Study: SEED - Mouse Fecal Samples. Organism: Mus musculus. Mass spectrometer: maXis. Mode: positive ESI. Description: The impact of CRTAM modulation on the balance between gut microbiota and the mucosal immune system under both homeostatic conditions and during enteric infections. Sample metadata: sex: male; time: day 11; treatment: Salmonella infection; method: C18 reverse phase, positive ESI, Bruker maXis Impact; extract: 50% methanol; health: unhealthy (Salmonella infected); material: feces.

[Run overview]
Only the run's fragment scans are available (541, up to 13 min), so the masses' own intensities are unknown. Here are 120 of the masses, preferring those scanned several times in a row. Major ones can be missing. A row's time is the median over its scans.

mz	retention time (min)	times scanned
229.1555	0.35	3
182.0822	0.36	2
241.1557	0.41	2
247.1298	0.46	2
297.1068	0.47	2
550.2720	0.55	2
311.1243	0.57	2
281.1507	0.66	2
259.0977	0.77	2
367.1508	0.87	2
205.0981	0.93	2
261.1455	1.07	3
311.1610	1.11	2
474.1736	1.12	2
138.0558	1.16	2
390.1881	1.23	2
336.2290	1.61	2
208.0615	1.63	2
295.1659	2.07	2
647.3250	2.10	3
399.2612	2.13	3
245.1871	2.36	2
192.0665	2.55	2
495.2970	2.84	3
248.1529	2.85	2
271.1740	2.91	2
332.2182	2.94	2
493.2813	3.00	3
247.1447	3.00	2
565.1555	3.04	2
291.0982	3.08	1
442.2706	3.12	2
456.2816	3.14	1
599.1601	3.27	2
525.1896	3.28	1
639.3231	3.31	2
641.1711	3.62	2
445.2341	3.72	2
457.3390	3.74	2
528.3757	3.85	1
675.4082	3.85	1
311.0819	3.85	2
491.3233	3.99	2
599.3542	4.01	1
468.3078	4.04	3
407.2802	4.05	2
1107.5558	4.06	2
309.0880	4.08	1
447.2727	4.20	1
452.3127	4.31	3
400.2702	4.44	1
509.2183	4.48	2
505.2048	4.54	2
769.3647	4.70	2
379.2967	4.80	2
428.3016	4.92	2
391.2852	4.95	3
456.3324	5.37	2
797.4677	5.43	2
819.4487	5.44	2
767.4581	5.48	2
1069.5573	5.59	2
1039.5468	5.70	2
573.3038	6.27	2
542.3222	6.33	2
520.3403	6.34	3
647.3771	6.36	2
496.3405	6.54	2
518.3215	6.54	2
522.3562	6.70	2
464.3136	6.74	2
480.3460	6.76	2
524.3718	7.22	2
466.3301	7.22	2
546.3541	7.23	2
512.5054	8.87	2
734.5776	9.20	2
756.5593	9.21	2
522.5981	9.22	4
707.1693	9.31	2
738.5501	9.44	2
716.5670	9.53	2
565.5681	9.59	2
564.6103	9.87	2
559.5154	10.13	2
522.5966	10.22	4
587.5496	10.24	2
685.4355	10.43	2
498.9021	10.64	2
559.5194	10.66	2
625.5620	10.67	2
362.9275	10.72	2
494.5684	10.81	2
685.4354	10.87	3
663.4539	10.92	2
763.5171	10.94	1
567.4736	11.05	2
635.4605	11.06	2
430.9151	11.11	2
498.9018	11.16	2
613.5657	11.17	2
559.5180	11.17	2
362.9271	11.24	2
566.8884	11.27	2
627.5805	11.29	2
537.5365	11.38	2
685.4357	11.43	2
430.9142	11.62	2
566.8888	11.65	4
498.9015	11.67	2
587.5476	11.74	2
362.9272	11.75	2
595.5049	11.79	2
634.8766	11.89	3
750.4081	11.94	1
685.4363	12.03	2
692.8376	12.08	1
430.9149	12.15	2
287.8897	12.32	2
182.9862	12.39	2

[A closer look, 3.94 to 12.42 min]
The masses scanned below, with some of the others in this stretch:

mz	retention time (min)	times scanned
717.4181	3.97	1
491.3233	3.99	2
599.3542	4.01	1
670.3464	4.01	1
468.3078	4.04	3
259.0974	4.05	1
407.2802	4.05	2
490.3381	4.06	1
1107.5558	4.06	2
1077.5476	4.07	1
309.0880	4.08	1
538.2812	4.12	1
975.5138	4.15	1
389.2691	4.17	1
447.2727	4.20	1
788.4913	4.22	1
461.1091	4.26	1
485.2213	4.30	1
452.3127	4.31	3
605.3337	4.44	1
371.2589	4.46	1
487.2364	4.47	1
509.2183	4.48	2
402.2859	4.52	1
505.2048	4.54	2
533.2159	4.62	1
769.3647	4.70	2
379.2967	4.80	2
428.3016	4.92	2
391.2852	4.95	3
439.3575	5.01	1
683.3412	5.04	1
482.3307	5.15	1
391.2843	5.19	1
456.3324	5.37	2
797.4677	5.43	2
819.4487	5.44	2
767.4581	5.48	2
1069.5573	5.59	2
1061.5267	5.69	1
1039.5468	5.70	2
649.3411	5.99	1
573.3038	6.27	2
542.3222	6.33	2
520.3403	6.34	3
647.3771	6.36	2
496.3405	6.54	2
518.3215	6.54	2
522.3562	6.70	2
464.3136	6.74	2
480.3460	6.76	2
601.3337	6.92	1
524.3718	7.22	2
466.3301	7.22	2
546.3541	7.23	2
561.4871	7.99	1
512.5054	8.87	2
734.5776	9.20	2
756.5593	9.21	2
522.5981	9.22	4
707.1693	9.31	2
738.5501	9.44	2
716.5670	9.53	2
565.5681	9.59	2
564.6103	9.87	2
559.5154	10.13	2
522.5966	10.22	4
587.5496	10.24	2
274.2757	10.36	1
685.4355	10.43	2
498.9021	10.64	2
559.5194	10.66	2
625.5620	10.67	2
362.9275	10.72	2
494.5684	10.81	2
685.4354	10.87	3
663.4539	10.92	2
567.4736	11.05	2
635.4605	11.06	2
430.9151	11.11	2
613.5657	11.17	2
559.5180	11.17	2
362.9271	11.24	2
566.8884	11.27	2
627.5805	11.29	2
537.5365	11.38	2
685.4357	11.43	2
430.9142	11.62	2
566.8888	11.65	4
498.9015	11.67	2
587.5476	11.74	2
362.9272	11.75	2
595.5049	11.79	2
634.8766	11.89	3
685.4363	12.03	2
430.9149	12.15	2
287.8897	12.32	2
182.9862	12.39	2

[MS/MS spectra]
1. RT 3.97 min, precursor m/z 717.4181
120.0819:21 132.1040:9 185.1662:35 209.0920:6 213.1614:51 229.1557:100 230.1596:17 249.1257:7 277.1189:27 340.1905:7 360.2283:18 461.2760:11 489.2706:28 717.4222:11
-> Ion C36H57N6O9+, likely [M+H]+ of C36H56N6O9; structure open.
Peak formulas, by exact mass:
- 717.4222 precursor
- 277.1189 C14H17N2O4+
- 249.1257 C13H17N2O3+
- 229.1557 C11H21N2O3+
- 213.1614 C11H21N2O2+
- 185.1662 C10H21N2O+
- 120.0819 C8H10N+

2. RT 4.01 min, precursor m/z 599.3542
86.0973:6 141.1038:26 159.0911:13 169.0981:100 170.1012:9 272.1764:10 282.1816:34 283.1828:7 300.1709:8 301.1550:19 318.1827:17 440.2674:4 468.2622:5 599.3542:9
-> Ion C31H47N6O6+, likely [M+H]+ of C31H46N6O6; structure open.
Peak formulas, by exact mass:
- 468.2622 C25H34N5O4+
- 440.2674 C24H34N5O3+
- 318.1827 C17H24N3O3+
- 272.1764 C16H22N3O+
- 169.0981 C8H13N2O2+
- 141.1038 C7H13N2O+
- 86.0973 C5H12N+

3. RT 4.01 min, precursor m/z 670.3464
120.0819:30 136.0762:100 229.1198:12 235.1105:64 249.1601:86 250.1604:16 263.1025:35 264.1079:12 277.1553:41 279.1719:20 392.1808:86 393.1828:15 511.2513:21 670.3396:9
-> Ion C34H48N5O9+, likely [M+H]+ of C34H47N5O9; structure open. Likely class: Carboxylic acids and derivatives.
Peak formulas, by exact mass:
- 392.1808 C14H26N5O8+
- 279.1719 C15H23N2O3+
- 277.1553 C15H21N2O3+
- 250.1604 C18H20N+
- 249.1601 C14H21N2O2+
- 235.1105 C12H15N2O3+
- 229.1198 C10H17N2O4+
- 136.0762 C8H10NO+
- 120.0819 C8H10N+

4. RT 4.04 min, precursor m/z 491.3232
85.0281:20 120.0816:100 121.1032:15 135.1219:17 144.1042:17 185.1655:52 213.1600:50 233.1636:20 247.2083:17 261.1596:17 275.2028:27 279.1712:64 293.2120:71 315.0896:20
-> Ion formula probably C26H43N4O5+.
Peak formulas, by exact mass:
- 293.2120 C18H29O3+
- 279.1712 C15H23N2O3+
- 275.2028 C18H27O2+
- 261.1596 C15H21N2O2+
- 247.2083 C17H27O+
- 213.1600 C11H21N2O2+
- 185.1655 C10H21N2O+
- 120.0816 C8H10N+
- 85.0281 C4H5O2+

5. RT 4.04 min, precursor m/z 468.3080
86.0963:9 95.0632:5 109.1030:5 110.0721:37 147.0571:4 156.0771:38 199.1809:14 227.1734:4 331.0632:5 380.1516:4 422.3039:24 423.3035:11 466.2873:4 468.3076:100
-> Ion formula C24H42N3O6+; adduct and structure open.
Peak formulas, by exact mass:
- 468.3076 precursor
- 422.3039 C23H40N3O4+ loss of CH2O2
- 199.1809 C11H23N2O+
- 156.0771 C6H10N3O2+
- 147.0571 C8H7N2O+
- 110.0721 C5H8N3+
- 86.0963 C5H12N+
Ranked candidates for C24H41N3O6 [M+H]+:
- 10% O=C(O)CCCCCCCCCCCCCCCC(O)C(=O)NC(Cc1cnc[nH]1)C(=O)O (in silico)
- 5% CCCCCCCCC1OOC(CCCCCCCC(=O)NC(Cc2cnc[nH]2)C(=O)O)O1 (in silico)
- 85% something else

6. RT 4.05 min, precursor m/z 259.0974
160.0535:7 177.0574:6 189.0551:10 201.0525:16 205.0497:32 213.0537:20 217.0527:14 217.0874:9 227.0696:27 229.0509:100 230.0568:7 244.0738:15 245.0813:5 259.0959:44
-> Ion C15H15O4+, likely [M+H]+ of C15H14O4; structure open.
Peak formulas, by exact mass:
- 259.0959 precursor
- 245.0813 C14H13O4+ loss of CH2
- 244.0738 C14H12O4+•
- 229.0509 C13H9O4+ loss of C2H6
- 217.0874 C13H13O3+ loss of C2H2O
- 205.0497 C11H9O4+ loss of C4H6
- 189.0551 C11H9O3+ loss of C4H6O
Ranked candidates for C15H14O4 [M+H]+:
- 24% Xanthoxyletin, COc1c2c(cc3oc(=O)ccc13)OC(C)(C)C=C2
- 7% 5-Methoxyseselin, COc1cc2c(c3oc(=O)ccc13)C=CC(C)(C)O2
- 69% something else

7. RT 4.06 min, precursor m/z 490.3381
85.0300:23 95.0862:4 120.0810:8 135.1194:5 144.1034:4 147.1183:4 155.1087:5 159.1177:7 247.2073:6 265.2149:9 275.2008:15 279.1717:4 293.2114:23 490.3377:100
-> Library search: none. No formula scored well. Low-mass fragments fit 159.1177 C12H15+, 147.1183 C11H15+, 144.1034 C7H14NO2+, 120.0810 C8H10N+, 95.0862 C7H11+. Often a marker: 120.0810 (phenylalanine immonium); isomers are possible.

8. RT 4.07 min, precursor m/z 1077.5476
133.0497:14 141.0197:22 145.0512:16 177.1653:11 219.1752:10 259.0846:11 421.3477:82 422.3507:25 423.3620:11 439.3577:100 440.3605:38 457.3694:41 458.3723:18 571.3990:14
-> Tentatively CC1(C)CC2C3=CCC4C5(C)CCC(OC6OC(C(=O)O)C(O)C(O)C6OC6OC(CO)C(O)C(O)C6O)C(C)(CO)C5CCC4(C)C3(C)CCC2(C)C(OC2OCC(O)C(OC3OCC(O)C(O)C3O)C2O)C1O or a related isomer (C52H84O23, [M+H]+).
Peak formulas, by exact mass:
- 457.3694 C30H49O3+
- 439.3577 C30H47O2+
- 423.3620 C30H47O+
- 421.3477 C30H45O+
- 219.1752 C15H23O+
- 177.1653 C13H21+
- 145.0512 C6H9O4+
- 141.0197 C6H5O4+
- 133.0497 C5H9O4+

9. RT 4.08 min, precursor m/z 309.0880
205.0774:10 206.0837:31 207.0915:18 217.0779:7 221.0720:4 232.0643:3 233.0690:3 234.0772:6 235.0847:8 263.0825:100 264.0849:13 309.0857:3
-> Likely Flazin, O=C(O)c1cc2c([nH]c3ccccc32)c(-c2ccc(CO)o2)n1 (C17H12N2O4, [M+H]+).
Peak formulas, by exact mass:
- 309.0857 precursor
- 263.0825 C16H11N2O2+ loss of CH2O2
- 221.0720 C14H9N2O+ loss of C3H4O3
- 217.0779 C15H9N2+ loss of C2H4O4
- 205.0774 C14H9N2+
Ranked candidates for C17H12N2O4 [M+H]+:
- 81% Flazin, O=C(O)c1cc2c([nH]c3ccccc32)c(-c2ccc(CO)o2)n1
- 19% something else

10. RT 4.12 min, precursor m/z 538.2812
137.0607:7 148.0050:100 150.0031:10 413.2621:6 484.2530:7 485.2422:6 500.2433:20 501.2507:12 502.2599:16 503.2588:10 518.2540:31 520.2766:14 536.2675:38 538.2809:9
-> Ion C26H45NNaO7S+, likely [M+Na]+ of C26H45NO7S; structure open. Likely class: Steroids and steroid derivatives.
Peak formulas, by exact mass:
- 538.2809 precursor
- 520.2766 C26H43NNaO6S+ loss of H2O
- 148.0050 C2H7NNaO3S+
- 137.0607 C8H9O2+
Ranked candidates for C26H45NO7S [M+Na]+:
- 5% CC(CCC(=O)NCCS(=O)(=O)O)C1CCC2C3(O)CCC4CC(O)CCC4(C)C3CC(O)C12C
- 4% CC(CCC(=O)NCCS(=O)(=O)O)C1CCC2C3CC(O)C4CC(O)CCC4(C)C3CC(O)C12C
- 3% taurohyocholic acid, CC(CCC(=O)NCCS(=O)(=O)O)C1CCC2C3C(O)C(O)C4CC(O)CCC4(C)C3CCC12C
- 88% something else

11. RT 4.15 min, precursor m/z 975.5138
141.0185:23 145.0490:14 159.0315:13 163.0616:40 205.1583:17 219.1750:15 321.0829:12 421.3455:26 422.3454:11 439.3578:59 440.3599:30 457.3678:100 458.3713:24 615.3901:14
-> Ion C48H79O20+, likely [M+H]+ of C48H78O20; structure open.
Peak formulas, by exact mass:
- 615.3901 C36H55O8+
- 457.3678 C30H49O3+
- 439.3578 C30H47O2+
- 321.0829 C12H17O10+
- 219.1750 C15H23O+
- 163.0616 C6H11O5+
- 141.0185 C6H5O4+

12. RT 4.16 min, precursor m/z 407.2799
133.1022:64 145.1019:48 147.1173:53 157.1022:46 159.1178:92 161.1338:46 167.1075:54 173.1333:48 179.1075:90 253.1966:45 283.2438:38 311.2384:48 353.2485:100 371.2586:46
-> Ion C24H39O5+, likely [M+H]+ of C24H38O5; structure open.
Peak formulas, by exact mass:
- 371.2586 C24H35O3+ loss of 2 H2O
- 353.2485 C24H33O2+ loss of 3 H2O
- 311.2384 C22H31O+
- 283.2438 C21H31+
- 179.1075 C11H15O2+
- 173.1333 C13H17+
- 167.1075 C10H15O2+
- 161.1338 C12H17+
- 159.1178 C12H15+
- 157.1022 C12H13+
- 147.1173 C11H15+
- 145.1019 C11H13+
- 133.1022 C10H13+

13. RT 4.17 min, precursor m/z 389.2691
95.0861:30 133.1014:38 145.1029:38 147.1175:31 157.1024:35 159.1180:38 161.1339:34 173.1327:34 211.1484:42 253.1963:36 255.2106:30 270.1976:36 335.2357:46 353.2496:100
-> Ion C24H37O4+, likely [M+H-2H2O]+ of C24H40O6; structure open.
Peak formulas, by exact mass:
- 353.2496 C24H33O2+ loss of 2 H2O
- 270.1976 C19H26O+•
- 255.2106 C19H27+
- 253.1963 C19H25+
- 211.1484 C16H19+
- 173.1327 C13H17+
- 161.1339 C12H17+
- 159.1180 C12H15+
- 157.1024 C12H13+
- 147.1175 C11H15+
- 145.1029 C11H13+
- 133.1014 C10H13+
- 95.0861 C7H11+
Ranked candidates:
- 11% 3beta,7alpha,12alpha-Trihydroxychol-5-en-24-oic Acid, CC(CCC(=O)O)C1CCC2C3C(O)C=C4CC(O)CCC4(C)C3CC(O)C12C as [M+H-H2O]+
- 5% CC(CCC(=O)O)C1CCC2C3C(O)C(O)C4CC(O)CCC4(C)C3CC(O)C12C as [M+H-2H2O]+
- 4% CC(CCC(=O)O)C1CCC2C3C(=O)C(O)C4CC(O)CCC4(C)C3CCC12C as [M+H-H2O]+
- 80% something else

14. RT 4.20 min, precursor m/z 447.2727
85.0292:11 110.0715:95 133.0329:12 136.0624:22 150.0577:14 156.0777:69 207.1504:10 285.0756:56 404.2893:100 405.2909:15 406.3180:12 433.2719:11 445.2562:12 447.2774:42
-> Ion formula probably C24H40NaO6+. A better scan would help confirm this. Some main peaks are unassigned, so the spectrum may be mixed.

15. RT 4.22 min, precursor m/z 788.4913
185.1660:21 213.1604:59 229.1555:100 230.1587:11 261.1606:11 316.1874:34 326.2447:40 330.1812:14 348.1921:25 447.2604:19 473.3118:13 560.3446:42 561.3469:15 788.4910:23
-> Ion C40H66N7O9+, likely [M+H]+ of C40H65N7O9; structure open. Likely class: Polypeptides.
Peak formulas, by exact mass:
- 788.4910 precursor
- 326.2447 C17H32N3O3+
- 316.1874 C14H26N3O5+
- 261.1606 C15H21N2O2+
- 229.1555 C11H21N2O3+
- 213.1604 C11H21N2O2+
- 185.1660 C10H21N2O+

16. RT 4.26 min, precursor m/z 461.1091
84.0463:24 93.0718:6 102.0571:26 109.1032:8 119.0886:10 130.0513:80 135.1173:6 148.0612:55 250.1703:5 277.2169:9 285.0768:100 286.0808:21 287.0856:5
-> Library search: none. No formula scored well. Neutral losses: C6H8O6 to 285.0768. Low-mass fragments fit 135.1173 C10H15+, 130.0513 C5H8NO3+.

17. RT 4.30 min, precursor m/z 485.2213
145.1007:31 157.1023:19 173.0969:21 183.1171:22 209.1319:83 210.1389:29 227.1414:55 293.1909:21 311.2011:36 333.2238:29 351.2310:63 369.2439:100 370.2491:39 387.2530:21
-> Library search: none. No formula scored well. Low-mass fragments fit 157.1023 C12H13+.

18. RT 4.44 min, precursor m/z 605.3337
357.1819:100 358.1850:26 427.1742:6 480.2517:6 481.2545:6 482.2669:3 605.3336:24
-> Ion C34H45N4O6+, likely [M+H]+ of C34H44N4O6; structure open. Likely class: Tetrapyrroles and derivatives.
Peak formulas, by exact mass:
- 605.3336 precursor
- 481.2545 C31H33N2O3+
- 480.2517 C27H34N3O5+
- 357.1819 C20H25N2O4+
Ranked candidates for C34H44N4O6 [M+H]+:
- 14% C=CC1=C(C)C(Cc2[nH]c(CC3N=C(CC4NC(=O)C(C)C4=CC)C(C)=C3CCC(=O)O)c(CCC(=O)OC)c2C)NC1=O
- 86% something else

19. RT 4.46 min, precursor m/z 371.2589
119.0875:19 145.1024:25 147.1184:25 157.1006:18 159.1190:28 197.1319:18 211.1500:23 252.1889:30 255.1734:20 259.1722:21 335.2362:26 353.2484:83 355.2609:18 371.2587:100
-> Ion C24H35O3+, likely [M+H-2H2O]+ of C24H38O5; structure open. Likely class: Steroids and steroid derivatives.
Peak formulas, by exact mass:
- 371.2587 precursor
- 353.2484 C24H33O2+ loss of H2O
- 259.1722 C17H23O2+
- 252.1889 C19H24+•
- 211.1500 C16H19+
- 147.1184 C11H15+
- 145.1024 C11H13+
Ranked candidates for C24H38O5 [M+H-2H2O]+:
- 11% 3beta,7alpha,12alpha-Trihydroxychol-5-en-24-oic Acid, CC(CCC(=O)O)C1CCC2C3C(O)C=C4CC(O)CCC4(C)C3CC(O)C12C
- 89% something else

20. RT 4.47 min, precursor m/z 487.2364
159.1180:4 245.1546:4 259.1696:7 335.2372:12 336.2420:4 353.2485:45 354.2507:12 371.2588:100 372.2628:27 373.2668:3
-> Ion C24H39O8S+, likely [M+H]+ of C24H38O8S; structure open.

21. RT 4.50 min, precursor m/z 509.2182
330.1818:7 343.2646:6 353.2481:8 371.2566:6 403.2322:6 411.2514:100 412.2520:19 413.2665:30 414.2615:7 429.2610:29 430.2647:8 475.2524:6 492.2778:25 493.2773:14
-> Comes out with scan 20, and together they fit one molecule, C24H38O8S, as [M+H]+ there and [M+Na]+ here. That would make the ion C24H38NaO8S+.
Peak formulas, by exact mass:
- 429.2610 C24H38NaO5+ loss of SO3
- 413.2665 C24H38NaO4+ loss of O4S
- 411.2514 C24H36NaO4+ loss of H2O4S
- 371.2566 C22H36NaO3+
- 353.2481 C22H34NaO2+
Ranked candidates for C24H38O8S [M+Na]+:
- 13% CC(CCC(=O)O)C1CCC2C3C(O)CC4CC(OS(=O)(=O)O)CCC4(C)C3CC(=O)C12C (in silico)
- 13% CC(CCC(=O)O)C1CCC2C3C(OS(=O)(=O)O)CC4CC(=O)CCC4(C)C3CC(O)C12C
- 3% CC(CCC(=O)O)C1CCC2C3C(=O)CC4CC(O)CCC4(C)C3CC(OS(=O)(=O)O)C12C (in silico)
- 71% something else

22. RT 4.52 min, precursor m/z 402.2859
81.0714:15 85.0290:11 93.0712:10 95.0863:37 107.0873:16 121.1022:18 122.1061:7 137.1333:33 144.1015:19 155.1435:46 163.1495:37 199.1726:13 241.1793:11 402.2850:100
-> Ion formula C21H40NO6+; adduct and structure open.
Peak formulas, by exact mass:
- 402.2850 precursor
- 163.1495 C12H19+
- 155.1435 C10H19O+
- 137.1333 C10H17+
- 121.1022 C9H13+
- 95.0863 C7H11+
- 93.0712 C7H9+
- 85.0290 C4H5O2+

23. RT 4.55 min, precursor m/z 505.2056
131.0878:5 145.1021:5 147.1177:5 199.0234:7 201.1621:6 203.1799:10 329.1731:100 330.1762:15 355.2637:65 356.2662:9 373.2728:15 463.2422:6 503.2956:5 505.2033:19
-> Ion C24H34NaO10+, likely [M+Na]+ of C24H34O10; structure open.
Peak formulas, by exact mass:
- 505.2033 precursor
- 329.1731 C18H26NaO4+
- 203.1799 C15H23+
- 199.0234 C6H8NaO6+
- 147.1177 C11H15+
- 145.1021 C11H13+

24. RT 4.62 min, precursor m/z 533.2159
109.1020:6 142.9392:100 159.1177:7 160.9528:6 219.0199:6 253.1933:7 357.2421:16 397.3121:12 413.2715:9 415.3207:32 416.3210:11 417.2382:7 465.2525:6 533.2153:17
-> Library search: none. No formula scored well. Low-mass fragments fit 159.1177 C12H15+, 109.1020 C8H13+.

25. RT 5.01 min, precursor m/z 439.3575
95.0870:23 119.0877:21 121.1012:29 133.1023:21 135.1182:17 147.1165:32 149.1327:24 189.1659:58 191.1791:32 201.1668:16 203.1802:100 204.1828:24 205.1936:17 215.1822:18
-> Ion formula C30H47O2+; adduct and structure open. Likely class: Prenol lipids.
Peak formulas, by exact mass:
- 203.1802 C15H23+
- 189.1659 C14H21+
- 149.1327 C11H17+
- 135.1182 C10H15+
- 133.1023 C10H13+
- 121.1012 C9H13+
- 95.0870 C7H11+

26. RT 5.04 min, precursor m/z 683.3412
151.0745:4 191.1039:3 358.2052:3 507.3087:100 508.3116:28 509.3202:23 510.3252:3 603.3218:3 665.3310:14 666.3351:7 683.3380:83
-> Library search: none. No formula scored well. Neutral losses: H2O to 665.3310, C6H8O6 to 507.3087.

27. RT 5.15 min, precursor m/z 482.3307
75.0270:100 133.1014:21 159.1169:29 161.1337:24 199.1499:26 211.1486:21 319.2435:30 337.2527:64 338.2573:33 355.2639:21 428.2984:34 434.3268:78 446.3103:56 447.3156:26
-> Ion C27H48NO4S+, likely [M+H]+ of C27H47NO4S; structure open.
Peak formulas, by exact mass:
- 446.3103 C27H44NO2S+ loss of 2 H2O
- 434.3268 C26H44NO4+ loss of CH4S
- 355.2639 C24H35O2+
- 337.2527 C24H33O+
- 319.2435 C24H31+
- 211.1486 C16H19+
- 199.1499 C15H19+
- 161.1337 C12H17+
- 159.1169 C12H15+
- 133.1014 C10H13+
- 75.0270 C3H7S+
Ranked candidates for C27H47NO4S [M+H]+:
- 47% CSCCNC(=O)CCC(C)C1CCC2C3C(O)C(O)C4CC(O)CCC4(C)C3CCC12C
- 6% CSCCNC(=O)CCC(C)C1CCC2C3C(O)CC4CC(O)CCC4(C)C3CC(O)C12C
- 47% something else

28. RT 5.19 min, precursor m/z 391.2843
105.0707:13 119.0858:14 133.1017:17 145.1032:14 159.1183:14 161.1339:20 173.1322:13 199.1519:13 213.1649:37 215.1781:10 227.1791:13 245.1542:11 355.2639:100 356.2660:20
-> Putatively cholic acid (C24H40O5, [M+H-H2O]+): C1(C(C)CCC(=O)O)CCC2C3C(O)CC4CC(O)CCC4(C)C3CC(O)C12C Ambiguous: Cygnocholic acid (CC(CCC(=O)O)C1CC(O)C2C3C(O)CC4CC(O)CCC4(C)C3CCC12C) fits too.
Peak formulas, by exact mass:
- 355.2639 C24H35O2+ loss of 2 H2O
- 245.1542 C16H21O2+
- 213.1649 C16H21+
- 161.1339 C12H17+
- 159.1183 C12H15+
- 133.1017 C10H13+
- 119.0858 C9H11+
- 105.0707 C8H9+

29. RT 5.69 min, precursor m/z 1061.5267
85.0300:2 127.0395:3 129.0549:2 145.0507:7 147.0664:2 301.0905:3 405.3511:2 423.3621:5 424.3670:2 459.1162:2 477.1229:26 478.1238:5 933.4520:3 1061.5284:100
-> Tentatively 3-Rha(1-2)Ara(1-2)GluA-22-DDMP Soyasaponenol B (NMR), CC1=C(O)C(=O)CC(OC2CC(C)(C)CC3C4=CCC5C6(C)CCC(OC7OC(C(=O)O)C(O)C(O)C7OC7OCC(O)C(O)C7OC7OC(C)C(O)C(O)C7O)C(C)(CO)C6CCC5(C)C4(C)CCC23C)O1 or a related isomer (C53H82O20, [M+Na]+).
Peak formulas, by exact mass:
- 1061.5284 precursor
- 301.0905 C11H18NaO8+
- 147.0664 C6H11O4+
- 145.0507 C6H9O4+
- 129.0549 C6H9O3+
- 127.0395 C6H7O3+
Ranked candidates for C53H82O20 [M+Na]+:
- 41% 3-Rha(1-2)Ara(1-2)GluA-22-DDMP Soyasaponenol B (NMR), CC1=C(O)C(=O)CC(OC2CC(C)(C)CC3C4=CCC5C6(C)CCC(OC7OC(C(=O)O)C(O)C(O)C7OC7OCC(O)C(O)C7OC7OC(C)C(O)C(O)C7O)C(C)(CO)C6CCC5(C)C4(C)CCC23C)O1
- 59% something else

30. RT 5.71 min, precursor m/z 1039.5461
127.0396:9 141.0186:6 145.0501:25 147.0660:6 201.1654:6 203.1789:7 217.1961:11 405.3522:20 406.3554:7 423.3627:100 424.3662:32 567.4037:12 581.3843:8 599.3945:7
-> Comes out with scan 29, and the two masses fit one molecule, C53H82O20, as [M+Na]+ there and [M+H]+ here. Likely 3-Rha(1-2)Ara(1-2)GluA-22-DDMP Soyasaponenol B (NMR), CC1=C(O)C(=O)CC(OC2CC(C)(C)CC3C4=CCC5C6(C)CCC(OC7OC(C(=O)O)C(O)C(O)C7OC7OCC(O)C(O)C7OC7OC(C)C(O)C(O)C7O)C(C)(CO)C6CCC5(C)C4(C)CCC23C)O1 or a close isomer (C53H82O20, [M+H]+).
Peak formulas, by exact mass:
- 599.3945 C36H55O7+
- 581.3843 C36H53O6+
- 423.3627 C30H47O+
- 405.3522 C30H45+
- 217.1961 C16H25+
- 201.1654 C15H21+
- 147.0660 C6H11O4+
- 145.0501 C6H9O4+
- 141.0186 C6H5O4+
- 127.0396 C6H7O3+

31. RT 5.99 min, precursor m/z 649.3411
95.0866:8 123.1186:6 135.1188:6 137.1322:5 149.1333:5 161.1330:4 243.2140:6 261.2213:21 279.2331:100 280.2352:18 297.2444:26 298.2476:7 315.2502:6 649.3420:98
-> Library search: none. No formula scored well. Low-mass fragments fit 149.1333 C11H17+, 95.0866 C7H11+.

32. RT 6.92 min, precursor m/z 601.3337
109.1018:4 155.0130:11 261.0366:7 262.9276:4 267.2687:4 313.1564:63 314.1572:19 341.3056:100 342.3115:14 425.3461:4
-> Probably LPI 18:0, C27H53O12P, as [M+H]+.
Peak formulas, by exact mass:
- 341.3056 C21H41O3+
- 313.1564 C16H26O4P+
- 267.2687 C18H35O+
- 109.1018 C8H13+

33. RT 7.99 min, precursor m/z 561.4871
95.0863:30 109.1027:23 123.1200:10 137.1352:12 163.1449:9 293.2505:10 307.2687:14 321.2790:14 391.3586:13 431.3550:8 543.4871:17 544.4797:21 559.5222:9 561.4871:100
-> Ion formula probably C36H65O4+.

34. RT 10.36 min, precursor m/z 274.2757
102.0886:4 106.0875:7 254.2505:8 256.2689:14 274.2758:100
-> Ion C16H36NO2+, likely [M+H]+ of C16H35NO2; structure open.

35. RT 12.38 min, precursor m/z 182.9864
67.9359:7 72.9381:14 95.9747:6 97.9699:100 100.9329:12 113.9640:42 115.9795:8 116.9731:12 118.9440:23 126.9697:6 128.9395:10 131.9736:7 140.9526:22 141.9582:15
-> Likely inorganic or metal-containing ion.

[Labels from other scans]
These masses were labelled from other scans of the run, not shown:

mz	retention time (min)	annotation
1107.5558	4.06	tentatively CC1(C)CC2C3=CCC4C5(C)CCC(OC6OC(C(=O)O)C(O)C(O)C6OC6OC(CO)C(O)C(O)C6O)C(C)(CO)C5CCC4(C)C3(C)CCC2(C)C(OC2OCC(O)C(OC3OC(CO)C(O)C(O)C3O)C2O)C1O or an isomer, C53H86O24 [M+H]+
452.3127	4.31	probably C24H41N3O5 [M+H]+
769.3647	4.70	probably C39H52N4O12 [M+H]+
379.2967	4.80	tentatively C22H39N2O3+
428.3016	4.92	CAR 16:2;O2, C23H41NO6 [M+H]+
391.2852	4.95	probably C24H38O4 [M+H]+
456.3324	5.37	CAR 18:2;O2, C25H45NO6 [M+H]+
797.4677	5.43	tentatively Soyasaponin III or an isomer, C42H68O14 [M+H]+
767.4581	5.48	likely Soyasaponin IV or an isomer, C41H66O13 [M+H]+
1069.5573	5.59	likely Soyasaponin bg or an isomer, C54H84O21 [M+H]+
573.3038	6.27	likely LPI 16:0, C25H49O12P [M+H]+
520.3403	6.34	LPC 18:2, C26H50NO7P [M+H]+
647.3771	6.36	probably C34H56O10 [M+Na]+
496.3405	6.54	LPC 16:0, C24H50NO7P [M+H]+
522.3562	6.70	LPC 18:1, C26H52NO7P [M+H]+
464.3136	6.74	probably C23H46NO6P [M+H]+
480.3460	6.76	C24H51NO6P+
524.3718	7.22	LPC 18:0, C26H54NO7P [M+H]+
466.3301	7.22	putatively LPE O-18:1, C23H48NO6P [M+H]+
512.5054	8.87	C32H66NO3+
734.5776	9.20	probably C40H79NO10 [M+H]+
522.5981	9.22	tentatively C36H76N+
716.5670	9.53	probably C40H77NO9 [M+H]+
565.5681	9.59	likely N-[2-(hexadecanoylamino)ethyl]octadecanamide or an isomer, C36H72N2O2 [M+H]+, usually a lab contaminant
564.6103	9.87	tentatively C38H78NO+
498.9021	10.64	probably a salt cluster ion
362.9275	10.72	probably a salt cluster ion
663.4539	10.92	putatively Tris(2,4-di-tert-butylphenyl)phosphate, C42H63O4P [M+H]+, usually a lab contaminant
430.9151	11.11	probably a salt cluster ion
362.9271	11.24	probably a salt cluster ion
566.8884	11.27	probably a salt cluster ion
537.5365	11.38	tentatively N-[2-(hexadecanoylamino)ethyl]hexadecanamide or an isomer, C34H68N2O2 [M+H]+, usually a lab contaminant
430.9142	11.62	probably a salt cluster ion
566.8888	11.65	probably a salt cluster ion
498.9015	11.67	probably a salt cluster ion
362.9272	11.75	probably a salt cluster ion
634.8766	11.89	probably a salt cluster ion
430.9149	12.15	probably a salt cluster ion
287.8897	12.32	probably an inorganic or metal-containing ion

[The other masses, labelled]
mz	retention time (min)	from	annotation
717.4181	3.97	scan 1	probably C36H56N6O9 [M+H]+
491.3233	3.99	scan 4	tentatively C26H43N4O5+
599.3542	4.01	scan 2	probably C31H46N6O6 [M+H]+
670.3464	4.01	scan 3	probably C34H47N5O9 [M+H]+
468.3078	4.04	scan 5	C24H42N3O6+
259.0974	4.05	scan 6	probably C15H14O4 [M+H]+
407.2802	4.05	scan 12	probably C24H38O5 [M+H]+
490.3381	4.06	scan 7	unassigned
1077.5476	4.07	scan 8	tentatively CC1(C)CC2C3=CCC4C5(C)CCC(OC6OC(C(=O)O)C(O)C(O)C6OC6OC(CO)C(O)C(O)C6O)C(C)(CO)C5CCC4(C)C3(C)CCC2(C)C(OC2OCC(O)C(OC3OCC(O)C(O)C3O)C2O)C1O or an isomer, C52H84O23 [M+H]+
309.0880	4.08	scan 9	likely Flazin, C17H12N2O4 [M+H]+
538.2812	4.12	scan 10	probably C26H45NO7S [M+Na]+
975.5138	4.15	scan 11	probably C48H78O20 [M+H]+
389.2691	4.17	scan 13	probably C24H40O6 [M+H-2H2O]+
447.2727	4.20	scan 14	tentatively C24H40NaO6+ (the spectrum may be mixed)
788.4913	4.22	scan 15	probably C40H65N7O9 [M+H]+
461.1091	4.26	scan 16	unassigned
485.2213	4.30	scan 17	unassigned
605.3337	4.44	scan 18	probably C34H44N4O6 [M+H]+
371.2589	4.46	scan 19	probably C24H38O5 [M+H-2H2O]+
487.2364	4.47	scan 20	probably C24H38O8S [M+H]+
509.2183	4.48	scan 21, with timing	probably [M+Na]+ of the molecule that gives 487.2364 (C24H38O8S)
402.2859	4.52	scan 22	C21H40NO6+
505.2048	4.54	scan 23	probably C24H34O10 [M+Na]+
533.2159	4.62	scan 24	unassigned
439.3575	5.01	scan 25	C30H47O2+
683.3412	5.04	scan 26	unassigned
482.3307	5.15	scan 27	probably C27H47NO4S [M+H]+
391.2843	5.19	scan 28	putatively cholic acid or an isomer, C24H40O5 [M+H-H2O]+
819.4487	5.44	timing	probably [M+Na]+ of the molecule that gives 797.4677 (tentatively Soyasaponin III or an isomer)
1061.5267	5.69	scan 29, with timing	probably [M+Na]+ of the molecule that gives 1039.5468 (C53H82O20)
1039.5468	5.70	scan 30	likely 3-Rha(1-2)Ara(1-2)GluA-22-DDMP Soyasaponenol B (NMR) or an isomer, C53H82O20 [M+H]+
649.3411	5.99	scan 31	unassigned
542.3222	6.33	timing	probably [M+Na]+ of the molecule that gives 520.3403 (LPC 18:2)
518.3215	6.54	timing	probably [M+Na]+ of the molecule that gives 496.3405 (LPC 16:0)
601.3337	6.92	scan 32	likely LPI 18:0, C27H53O12P [M+H]+
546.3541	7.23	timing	probably [M+Na]+ of the molecule that gives 524.3718 (LPC 18:0)
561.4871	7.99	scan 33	tentatively C36H65O4+
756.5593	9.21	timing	probably [M+Na]+ of the molecule that gives 734.5776 (C40H79NO10)
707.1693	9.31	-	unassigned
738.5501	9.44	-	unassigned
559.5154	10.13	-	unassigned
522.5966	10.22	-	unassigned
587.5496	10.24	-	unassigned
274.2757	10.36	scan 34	probably C16H35NO2 [M+H]+
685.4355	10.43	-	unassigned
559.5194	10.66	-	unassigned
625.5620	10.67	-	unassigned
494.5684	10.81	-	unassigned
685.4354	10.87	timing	probably [M+Na]+ of the molecule that gives 663.4539 (putatively Tris(2,4-di-tert-butylphenyl)phosphate), usually a lab contaminant
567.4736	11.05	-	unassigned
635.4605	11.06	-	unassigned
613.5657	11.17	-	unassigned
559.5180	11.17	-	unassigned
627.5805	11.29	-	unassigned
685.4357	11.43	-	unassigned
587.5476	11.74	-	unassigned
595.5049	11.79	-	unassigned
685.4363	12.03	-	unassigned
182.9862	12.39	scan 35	probably an inorganic or metal-containing ion

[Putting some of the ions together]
- At 4.47 min, 2 masses probably come from one molecule, C24H38O8S: 487.2364 [M+H]+ and 509.2183 [M+Na]+.
- At 5.43 min, 2 masses probably come from one molecule, tentatively Soyasaponin III or an isomer (C42H68O14): 797.4677 [M+H]+ and 819.4487 [M+Na]+.
- At 5.70 min, 2 masses probably come from one molecule, likely 3-Rha(1-2)Ara(1-2)GluA-22-DDMP Soyasaponenol B (NMR) or an isomer (C53H82O20): 1039.5468 [M+H]+ and 1061.5267 [M+Na]+.
- At 6.34 min, 2 masses probably come from one molecule, LPC 18:2 (C26H50NO7P): 520.3403 [M+H]+ and 542.3222 [M+Na]+.
- At 6.54 min, 2 masses probably come from one molecule, LPC 16:0 (C24H50NO7P): 496.3405 [M+H]+ and 518.3215 [M+Na]+.
- At 7.22 min, 2 masses probably come from one molecule, LPC 18:0 (C26H54NO7P): 524.3718 [M+H]+ and 546.3541 [M+Na]+.
- At 9.20 min, 2 masses probably come from one molecule, C40H79NO10: 734.5776 [M+H]+ and 756.5593 [M+Na]+.
- At 10.92 min, 2 masses probably come from one molecule, putatively Tris(2,4-di-tert-butylphenyl)phosphate (C42H63O4P), usually a lab contaminant: 663.4539 [M+H]+ and 685.4354 [M+Na]+.